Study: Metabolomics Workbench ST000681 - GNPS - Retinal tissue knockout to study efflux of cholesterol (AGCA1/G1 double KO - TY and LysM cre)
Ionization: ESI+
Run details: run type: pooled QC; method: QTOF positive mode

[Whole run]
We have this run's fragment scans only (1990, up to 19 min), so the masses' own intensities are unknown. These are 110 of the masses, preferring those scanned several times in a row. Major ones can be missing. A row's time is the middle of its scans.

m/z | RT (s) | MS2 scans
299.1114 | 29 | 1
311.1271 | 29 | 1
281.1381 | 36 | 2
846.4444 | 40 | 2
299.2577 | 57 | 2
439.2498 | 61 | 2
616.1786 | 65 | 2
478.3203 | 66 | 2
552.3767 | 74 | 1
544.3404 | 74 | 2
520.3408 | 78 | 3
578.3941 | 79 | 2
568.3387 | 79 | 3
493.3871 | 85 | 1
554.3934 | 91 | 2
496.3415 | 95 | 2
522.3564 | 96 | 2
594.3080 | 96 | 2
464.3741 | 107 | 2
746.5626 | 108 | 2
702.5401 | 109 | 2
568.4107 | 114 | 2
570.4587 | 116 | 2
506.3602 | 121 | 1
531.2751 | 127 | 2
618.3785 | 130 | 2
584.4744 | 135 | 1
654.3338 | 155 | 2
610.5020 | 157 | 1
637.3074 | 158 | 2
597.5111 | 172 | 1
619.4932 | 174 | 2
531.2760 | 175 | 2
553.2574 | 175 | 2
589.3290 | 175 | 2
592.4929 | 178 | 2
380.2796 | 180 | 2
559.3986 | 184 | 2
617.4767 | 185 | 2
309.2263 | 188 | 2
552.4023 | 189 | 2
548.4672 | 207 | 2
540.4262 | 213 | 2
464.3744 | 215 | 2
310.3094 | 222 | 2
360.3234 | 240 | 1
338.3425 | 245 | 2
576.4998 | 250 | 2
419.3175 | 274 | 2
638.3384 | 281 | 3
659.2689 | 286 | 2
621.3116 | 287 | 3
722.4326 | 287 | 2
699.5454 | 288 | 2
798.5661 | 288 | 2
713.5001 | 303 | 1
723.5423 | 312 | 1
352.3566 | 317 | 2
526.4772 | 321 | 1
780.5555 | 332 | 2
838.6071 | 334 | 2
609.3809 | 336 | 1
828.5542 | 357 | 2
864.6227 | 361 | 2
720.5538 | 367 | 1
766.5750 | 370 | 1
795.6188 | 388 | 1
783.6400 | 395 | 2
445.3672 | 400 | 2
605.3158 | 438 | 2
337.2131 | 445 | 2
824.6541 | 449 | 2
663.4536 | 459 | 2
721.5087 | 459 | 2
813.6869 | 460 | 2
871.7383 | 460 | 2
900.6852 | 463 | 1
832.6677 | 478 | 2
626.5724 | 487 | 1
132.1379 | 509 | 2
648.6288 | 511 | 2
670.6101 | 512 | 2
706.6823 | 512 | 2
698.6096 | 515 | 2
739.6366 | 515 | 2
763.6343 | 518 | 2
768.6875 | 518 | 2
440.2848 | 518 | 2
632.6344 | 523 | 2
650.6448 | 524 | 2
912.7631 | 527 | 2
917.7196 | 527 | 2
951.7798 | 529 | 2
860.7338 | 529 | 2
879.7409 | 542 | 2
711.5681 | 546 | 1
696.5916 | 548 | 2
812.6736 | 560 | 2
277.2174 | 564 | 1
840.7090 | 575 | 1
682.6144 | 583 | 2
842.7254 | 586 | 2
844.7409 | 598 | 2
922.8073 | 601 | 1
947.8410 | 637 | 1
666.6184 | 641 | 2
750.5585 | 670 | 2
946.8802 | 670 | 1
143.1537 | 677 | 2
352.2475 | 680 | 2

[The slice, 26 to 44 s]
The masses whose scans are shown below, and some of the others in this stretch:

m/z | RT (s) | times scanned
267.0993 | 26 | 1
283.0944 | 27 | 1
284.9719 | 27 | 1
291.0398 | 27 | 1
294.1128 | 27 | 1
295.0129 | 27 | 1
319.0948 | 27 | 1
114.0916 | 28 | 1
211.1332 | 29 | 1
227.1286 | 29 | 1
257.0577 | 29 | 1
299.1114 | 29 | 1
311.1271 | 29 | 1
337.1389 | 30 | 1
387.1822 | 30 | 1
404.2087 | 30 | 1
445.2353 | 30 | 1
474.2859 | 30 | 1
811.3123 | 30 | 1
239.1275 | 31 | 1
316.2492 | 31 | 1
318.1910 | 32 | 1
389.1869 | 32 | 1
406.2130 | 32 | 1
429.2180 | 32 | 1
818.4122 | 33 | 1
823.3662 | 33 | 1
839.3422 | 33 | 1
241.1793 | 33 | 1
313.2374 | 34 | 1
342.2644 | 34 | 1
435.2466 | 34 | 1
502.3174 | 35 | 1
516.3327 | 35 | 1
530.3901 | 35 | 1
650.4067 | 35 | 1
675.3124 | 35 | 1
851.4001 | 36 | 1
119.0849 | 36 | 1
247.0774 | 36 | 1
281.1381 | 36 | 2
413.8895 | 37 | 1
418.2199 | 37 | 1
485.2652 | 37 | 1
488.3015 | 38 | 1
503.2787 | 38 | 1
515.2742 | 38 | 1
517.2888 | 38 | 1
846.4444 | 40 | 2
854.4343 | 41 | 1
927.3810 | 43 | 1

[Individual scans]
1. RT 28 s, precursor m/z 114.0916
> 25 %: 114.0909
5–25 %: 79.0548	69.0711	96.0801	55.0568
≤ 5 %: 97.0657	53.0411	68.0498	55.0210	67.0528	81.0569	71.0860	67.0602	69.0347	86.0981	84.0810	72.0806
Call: Best ion formula, uncertain: C6H12NO+. The call may need more than this one scan.

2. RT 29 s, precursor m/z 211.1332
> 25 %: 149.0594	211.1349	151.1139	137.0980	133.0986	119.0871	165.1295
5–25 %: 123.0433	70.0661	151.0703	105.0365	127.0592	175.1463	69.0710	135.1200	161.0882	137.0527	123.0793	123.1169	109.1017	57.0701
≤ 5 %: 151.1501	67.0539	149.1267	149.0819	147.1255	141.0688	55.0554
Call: Small ions: 123.1169 C9H15+, 109.1017 C8H13+, 57.0701 C4H9+.

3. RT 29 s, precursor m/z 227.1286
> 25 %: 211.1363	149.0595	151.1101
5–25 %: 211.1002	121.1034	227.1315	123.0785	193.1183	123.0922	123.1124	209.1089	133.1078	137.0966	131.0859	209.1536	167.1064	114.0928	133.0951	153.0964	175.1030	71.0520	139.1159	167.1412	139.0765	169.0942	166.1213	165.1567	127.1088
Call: Best ion formula, uncertain: C12H19O4+. Much of the strong signal is not assigned to this ion.

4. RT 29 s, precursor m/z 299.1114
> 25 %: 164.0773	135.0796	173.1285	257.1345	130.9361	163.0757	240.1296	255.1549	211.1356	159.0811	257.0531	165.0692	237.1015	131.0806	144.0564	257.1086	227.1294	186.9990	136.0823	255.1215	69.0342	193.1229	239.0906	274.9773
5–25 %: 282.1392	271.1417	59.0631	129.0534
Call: Mass differences fit CO2 to 255.1215, C2H4O2 to 239.0906. Small ions: 131.0806 C5H11N2O2+, 69.0342 C4H5O+.

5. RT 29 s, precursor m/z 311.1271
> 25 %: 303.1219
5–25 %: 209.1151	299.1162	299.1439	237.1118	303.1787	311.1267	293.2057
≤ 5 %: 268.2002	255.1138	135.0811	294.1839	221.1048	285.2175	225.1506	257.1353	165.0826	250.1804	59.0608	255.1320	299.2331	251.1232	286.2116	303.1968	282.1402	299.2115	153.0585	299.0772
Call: Best ion formula, uncertain: C19H19O4+. The call may need more than this one scan. Much of the strong signal is not assigned to this ion.

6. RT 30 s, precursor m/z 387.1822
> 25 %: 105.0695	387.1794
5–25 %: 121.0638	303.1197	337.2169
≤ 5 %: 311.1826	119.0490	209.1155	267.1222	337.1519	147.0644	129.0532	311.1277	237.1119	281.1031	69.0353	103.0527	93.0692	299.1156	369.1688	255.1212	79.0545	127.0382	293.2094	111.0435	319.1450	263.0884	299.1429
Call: C22H27O6+; most likely C22H26O6 as [M+H]+. No structure assigned.
Assigned peaks: m/z 387.1794 C22H27O6+ precursor; m/z 267.1222 C14H19O5+; m/z 121.0638 C8H9O+; m/z 119.0490 C8H7O+; m/z 105.0695 C8H9+
Structure candidates for C22H26O6 [M+H]+, most likely first: Cc1ccc(C2OC3COC(c4ccc(C)cc4)OC3C(C(O)CO)O2)cc1, p=51%; Cc1ccc(C2OCC(C3OC(c4ccc(C)cc4)OC3C(O)CO)O2)cc1, p=5%; Cc1ccc(C2OCC(C(O)C(O)C3COC(c4ccc(C)cc4)O3)O2)cc1, p=4%; none of these, p=40%

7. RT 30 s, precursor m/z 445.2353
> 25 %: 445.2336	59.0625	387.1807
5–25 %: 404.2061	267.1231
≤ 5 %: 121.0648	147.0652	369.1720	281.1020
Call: Best ion formula, uncertain: C24H33N2O6+. This ion alone may not settle the call.
Assigned peaks: m/z 445.2336 C24H33N2O6+ precursor; m/z 404.2061 C22H30NO6+; m/z 387.1807 C22H27O6+; m/z 267.1231 C14H19O5+; m/z 121.0648 C8H9O+

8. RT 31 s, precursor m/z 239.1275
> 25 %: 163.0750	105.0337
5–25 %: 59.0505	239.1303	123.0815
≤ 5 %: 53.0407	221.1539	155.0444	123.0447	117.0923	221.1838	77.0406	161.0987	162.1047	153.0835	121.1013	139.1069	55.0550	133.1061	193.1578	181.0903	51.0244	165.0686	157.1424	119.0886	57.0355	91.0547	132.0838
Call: C13H19O4+; most likely C13H18O4 as [M+H]+. No structure assigned. This scan alone may not settle the call.
Assigned peaks: m/z 163.0750 C10H11O2+; m/z 105.0337 C7H5O+
Structure candidates for C13H18O4 [M+H]+, most likely first: 1-(1-hydroxypropan-2-yloxy)propan-2-yl benzoate, CC(CO)OCC(C)OC(=O)c1ccccc1, p=18%; 1-(2-hydroxypropoxy)propan-2-yl benzoate, CC(O)COCC(C)OC(=O)c1ccccc1, p=16%; 2-(2-hydroxypropoxy)propyl benzoate, CC(O)COC(C)COC(=O)c1ccccc1, p=3%; none of these, p=63%

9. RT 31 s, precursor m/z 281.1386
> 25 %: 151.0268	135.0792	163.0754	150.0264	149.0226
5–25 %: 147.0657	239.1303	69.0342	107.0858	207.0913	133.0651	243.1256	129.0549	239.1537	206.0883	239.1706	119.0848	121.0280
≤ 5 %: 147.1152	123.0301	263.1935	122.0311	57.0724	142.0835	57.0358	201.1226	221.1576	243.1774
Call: Mass differences fit C6H10O4 to 135.0792. Small ions: 129.0549 C6H9O3+, 119.0848 C9H11+, 107.0858 C8H11+, 69.0342 C4H5O+.

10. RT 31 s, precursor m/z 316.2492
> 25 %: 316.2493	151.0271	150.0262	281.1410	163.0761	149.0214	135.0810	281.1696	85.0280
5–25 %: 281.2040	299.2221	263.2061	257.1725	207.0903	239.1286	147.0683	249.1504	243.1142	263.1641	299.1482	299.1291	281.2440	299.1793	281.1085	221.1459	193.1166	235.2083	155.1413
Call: Mass differences fit NH3 to 299.2221. Small ions: 85.0280 C4H5O2+.

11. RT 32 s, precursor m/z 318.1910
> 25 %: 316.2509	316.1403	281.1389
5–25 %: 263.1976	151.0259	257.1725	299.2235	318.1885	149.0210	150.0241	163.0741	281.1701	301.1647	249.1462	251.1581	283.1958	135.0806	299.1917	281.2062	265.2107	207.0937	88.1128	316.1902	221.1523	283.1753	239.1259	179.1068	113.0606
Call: Mass differences fit NH3 to 301.1647. Small ions: 88.1128 C5H14N+.

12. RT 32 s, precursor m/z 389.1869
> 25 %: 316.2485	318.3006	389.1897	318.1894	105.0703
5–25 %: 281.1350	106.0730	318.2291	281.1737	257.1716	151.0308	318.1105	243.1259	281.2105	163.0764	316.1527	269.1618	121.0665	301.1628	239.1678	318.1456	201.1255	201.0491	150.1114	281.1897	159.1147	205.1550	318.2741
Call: Best ion formula, uncertain: C22H27O6+. What was isolated is the M+2 isotope of that ion.

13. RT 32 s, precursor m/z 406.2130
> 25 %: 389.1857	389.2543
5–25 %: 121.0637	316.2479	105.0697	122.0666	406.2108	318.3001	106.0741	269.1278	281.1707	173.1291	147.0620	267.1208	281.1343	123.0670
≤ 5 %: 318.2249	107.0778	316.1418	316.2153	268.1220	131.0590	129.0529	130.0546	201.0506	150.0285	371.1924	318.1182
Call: Mass differences fit NH3 to 389.1857. Small ions: 105.0697 C8H9+.

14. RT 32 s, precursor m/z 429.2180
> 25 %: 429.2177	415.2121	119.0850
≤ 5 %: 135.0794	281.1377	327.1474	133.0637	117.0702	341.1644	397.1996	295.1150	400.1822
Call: Candidate ion formulas, none certain: C27H29N2O3+ 0.54. If right, neutral C27H28N2O3, [M+H]+. Under C27H29N2O3+: assigned product ions: 135.0794 C9H11O+, 119.0850 C9H11+.

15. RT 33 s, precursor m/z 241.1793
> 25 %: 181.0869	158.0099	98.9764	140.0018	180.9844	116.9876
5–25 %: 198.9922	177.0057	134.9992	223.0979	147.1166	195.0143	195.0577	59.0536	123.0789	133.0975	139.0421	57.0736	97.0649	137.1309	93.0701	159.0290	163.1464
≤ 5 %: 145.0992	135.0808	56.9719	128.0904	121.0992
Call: Small ions: 97.0649 C6H9O+, 93.0701 C7H9+.

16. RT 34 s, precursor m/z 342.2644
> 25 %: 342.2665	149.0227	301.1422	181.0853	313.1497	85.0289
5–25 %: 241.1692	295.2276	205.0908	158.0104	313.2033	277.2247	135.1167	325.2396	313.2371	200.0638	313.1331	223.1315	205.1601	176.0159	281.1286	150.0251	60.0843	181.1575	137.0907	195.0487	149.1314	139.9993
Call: Small ions: 135.1167 C10H15+, 85.0289 C4H5O2+.

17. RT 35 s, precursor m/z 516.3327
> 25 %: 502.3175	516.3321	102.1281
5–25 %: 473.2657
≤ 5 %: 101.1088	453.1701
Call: Candidate ion formulas, none certain: C30H46NO6+ 0.27. Small ions: 102.1281 C6H16N+.

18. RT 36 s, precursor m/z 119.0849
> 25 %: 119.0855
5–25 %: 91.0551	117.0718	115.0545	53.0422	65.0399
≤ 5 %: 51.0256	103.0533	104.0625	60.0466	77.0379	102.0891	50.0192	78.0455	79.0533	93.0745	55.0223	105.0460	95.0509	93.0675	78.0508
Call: Composition C9H11+; not identified further. This scan alone may not settle the call.

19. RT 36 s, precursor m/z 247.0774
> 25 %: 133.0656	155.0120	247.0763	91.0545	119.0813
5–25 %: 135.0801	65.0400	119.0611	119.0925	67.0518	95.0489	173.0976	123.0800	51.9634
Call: Small ions: 91.0545 C7H7+.

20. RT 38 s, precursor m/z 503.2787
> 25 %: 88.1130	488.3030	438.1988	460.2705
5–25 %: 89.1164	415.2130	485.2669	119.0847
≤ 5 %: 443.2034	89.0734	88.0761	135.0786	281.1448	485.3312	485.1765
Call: Mass differences fit HNCO to 460.2705. Small ions: 119.0847 C9H11+.

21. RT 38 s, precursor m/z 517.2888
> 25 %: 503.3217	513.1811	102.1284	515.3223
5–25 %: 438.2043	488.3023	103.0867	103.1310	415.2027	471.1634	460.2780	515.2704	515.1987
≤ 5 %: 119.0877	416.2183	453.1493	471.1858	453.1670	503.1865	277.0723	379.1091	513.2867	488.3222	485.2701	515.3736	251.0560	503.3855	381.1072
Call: Small ions: 103.0867 C4H11N2O+, 102.1284 C6H16N+.

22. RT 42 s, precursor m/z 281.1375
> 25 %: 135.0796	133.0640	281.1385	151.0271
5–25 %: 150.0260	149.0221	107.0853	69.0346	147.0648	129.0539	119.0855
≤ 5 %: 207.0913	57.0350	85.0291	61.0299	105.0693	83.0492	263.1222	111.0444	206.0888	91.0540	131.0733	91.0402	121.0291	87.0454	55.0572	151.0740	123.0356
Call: C15H21O5+; most likely C15H20O5 as [M+H]+. No structure assigned.
Assigned peaks: m/z 281.1385 C15H21O5+ precursor; m/z 149.0221 C8H5O3+; m/z 147.0648 C6H11O4+; m/z 135.0796 C9H11O+; m/z 133.0640 C9H9O+; m/z 129.0539 C6H9O3+; m/z 119.0855 C9H11+; m/z 107.0853 C8H11+

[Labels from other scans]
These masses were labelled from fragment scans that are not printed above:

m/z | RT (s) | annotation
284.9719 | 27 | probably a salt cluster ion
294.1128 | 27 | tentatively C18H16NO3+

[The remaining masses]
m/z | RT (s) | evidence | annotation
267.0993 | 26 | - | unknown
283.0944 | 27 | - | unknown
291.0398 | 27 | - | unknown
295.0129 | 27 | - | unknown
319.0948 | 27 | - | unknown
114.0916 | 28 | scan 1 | tentatively C6H12NO+
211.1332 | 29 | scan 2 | unknown
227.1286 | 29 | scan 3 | tentatively C12H19O4+ (the spectrum may be mixed)
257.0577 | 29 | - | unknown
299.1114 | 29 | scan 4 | unknown
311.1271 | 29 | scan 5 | tentatively C19H19O4+ (the spectrum may be mixed)
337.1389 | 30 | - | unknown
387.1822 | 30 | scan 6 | probably C22H26O6 [M+H]+
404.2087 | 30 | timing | probably [M+NH4]+ of the molecule that gives 387.1822 (C22H26O6)
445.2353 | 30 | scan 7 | tentatively C24H33N2O6+
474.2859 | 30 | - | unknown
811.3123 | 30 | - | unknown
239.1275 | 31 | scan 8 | probably C13H18O4 [M+H]+
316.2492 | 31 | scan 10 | unknown
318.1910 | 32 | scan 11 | unknown
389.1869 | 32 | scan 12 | perhaps an isotope peak of C22H27O6+
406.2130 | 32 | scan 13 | unknown
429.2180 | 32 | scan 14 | unknown
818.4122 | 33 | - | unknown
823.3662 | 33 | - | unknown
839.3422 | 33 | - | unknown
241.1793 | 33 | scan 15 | unknown
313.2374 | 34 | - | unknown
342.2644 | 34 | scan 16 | unknown
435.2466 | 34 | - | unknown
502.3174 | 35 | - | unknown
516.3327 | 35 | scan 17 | unknown
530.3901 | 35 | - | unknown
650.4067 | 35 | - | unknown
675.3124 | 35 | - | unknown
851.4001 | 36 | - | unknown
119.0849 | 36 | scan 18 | probably C9H11+
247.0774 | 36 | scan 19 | unknown
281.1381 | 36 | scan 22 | probably C15H20O5 [M+H]+
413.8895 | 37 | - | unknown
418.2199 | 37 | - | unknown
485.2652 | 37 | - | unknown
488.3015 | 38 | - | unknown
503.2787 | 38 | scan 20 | unknown
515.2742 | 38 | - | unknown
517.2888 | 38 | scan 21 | unknown
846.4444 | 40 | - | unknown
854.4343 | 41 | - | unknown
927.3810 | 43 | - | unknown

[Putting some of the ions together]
- At 30 s, 2 masses probably come from one molecule, C22H26O6: 387.1822 [M+H]+ and 404.2087 [M+NH4]+.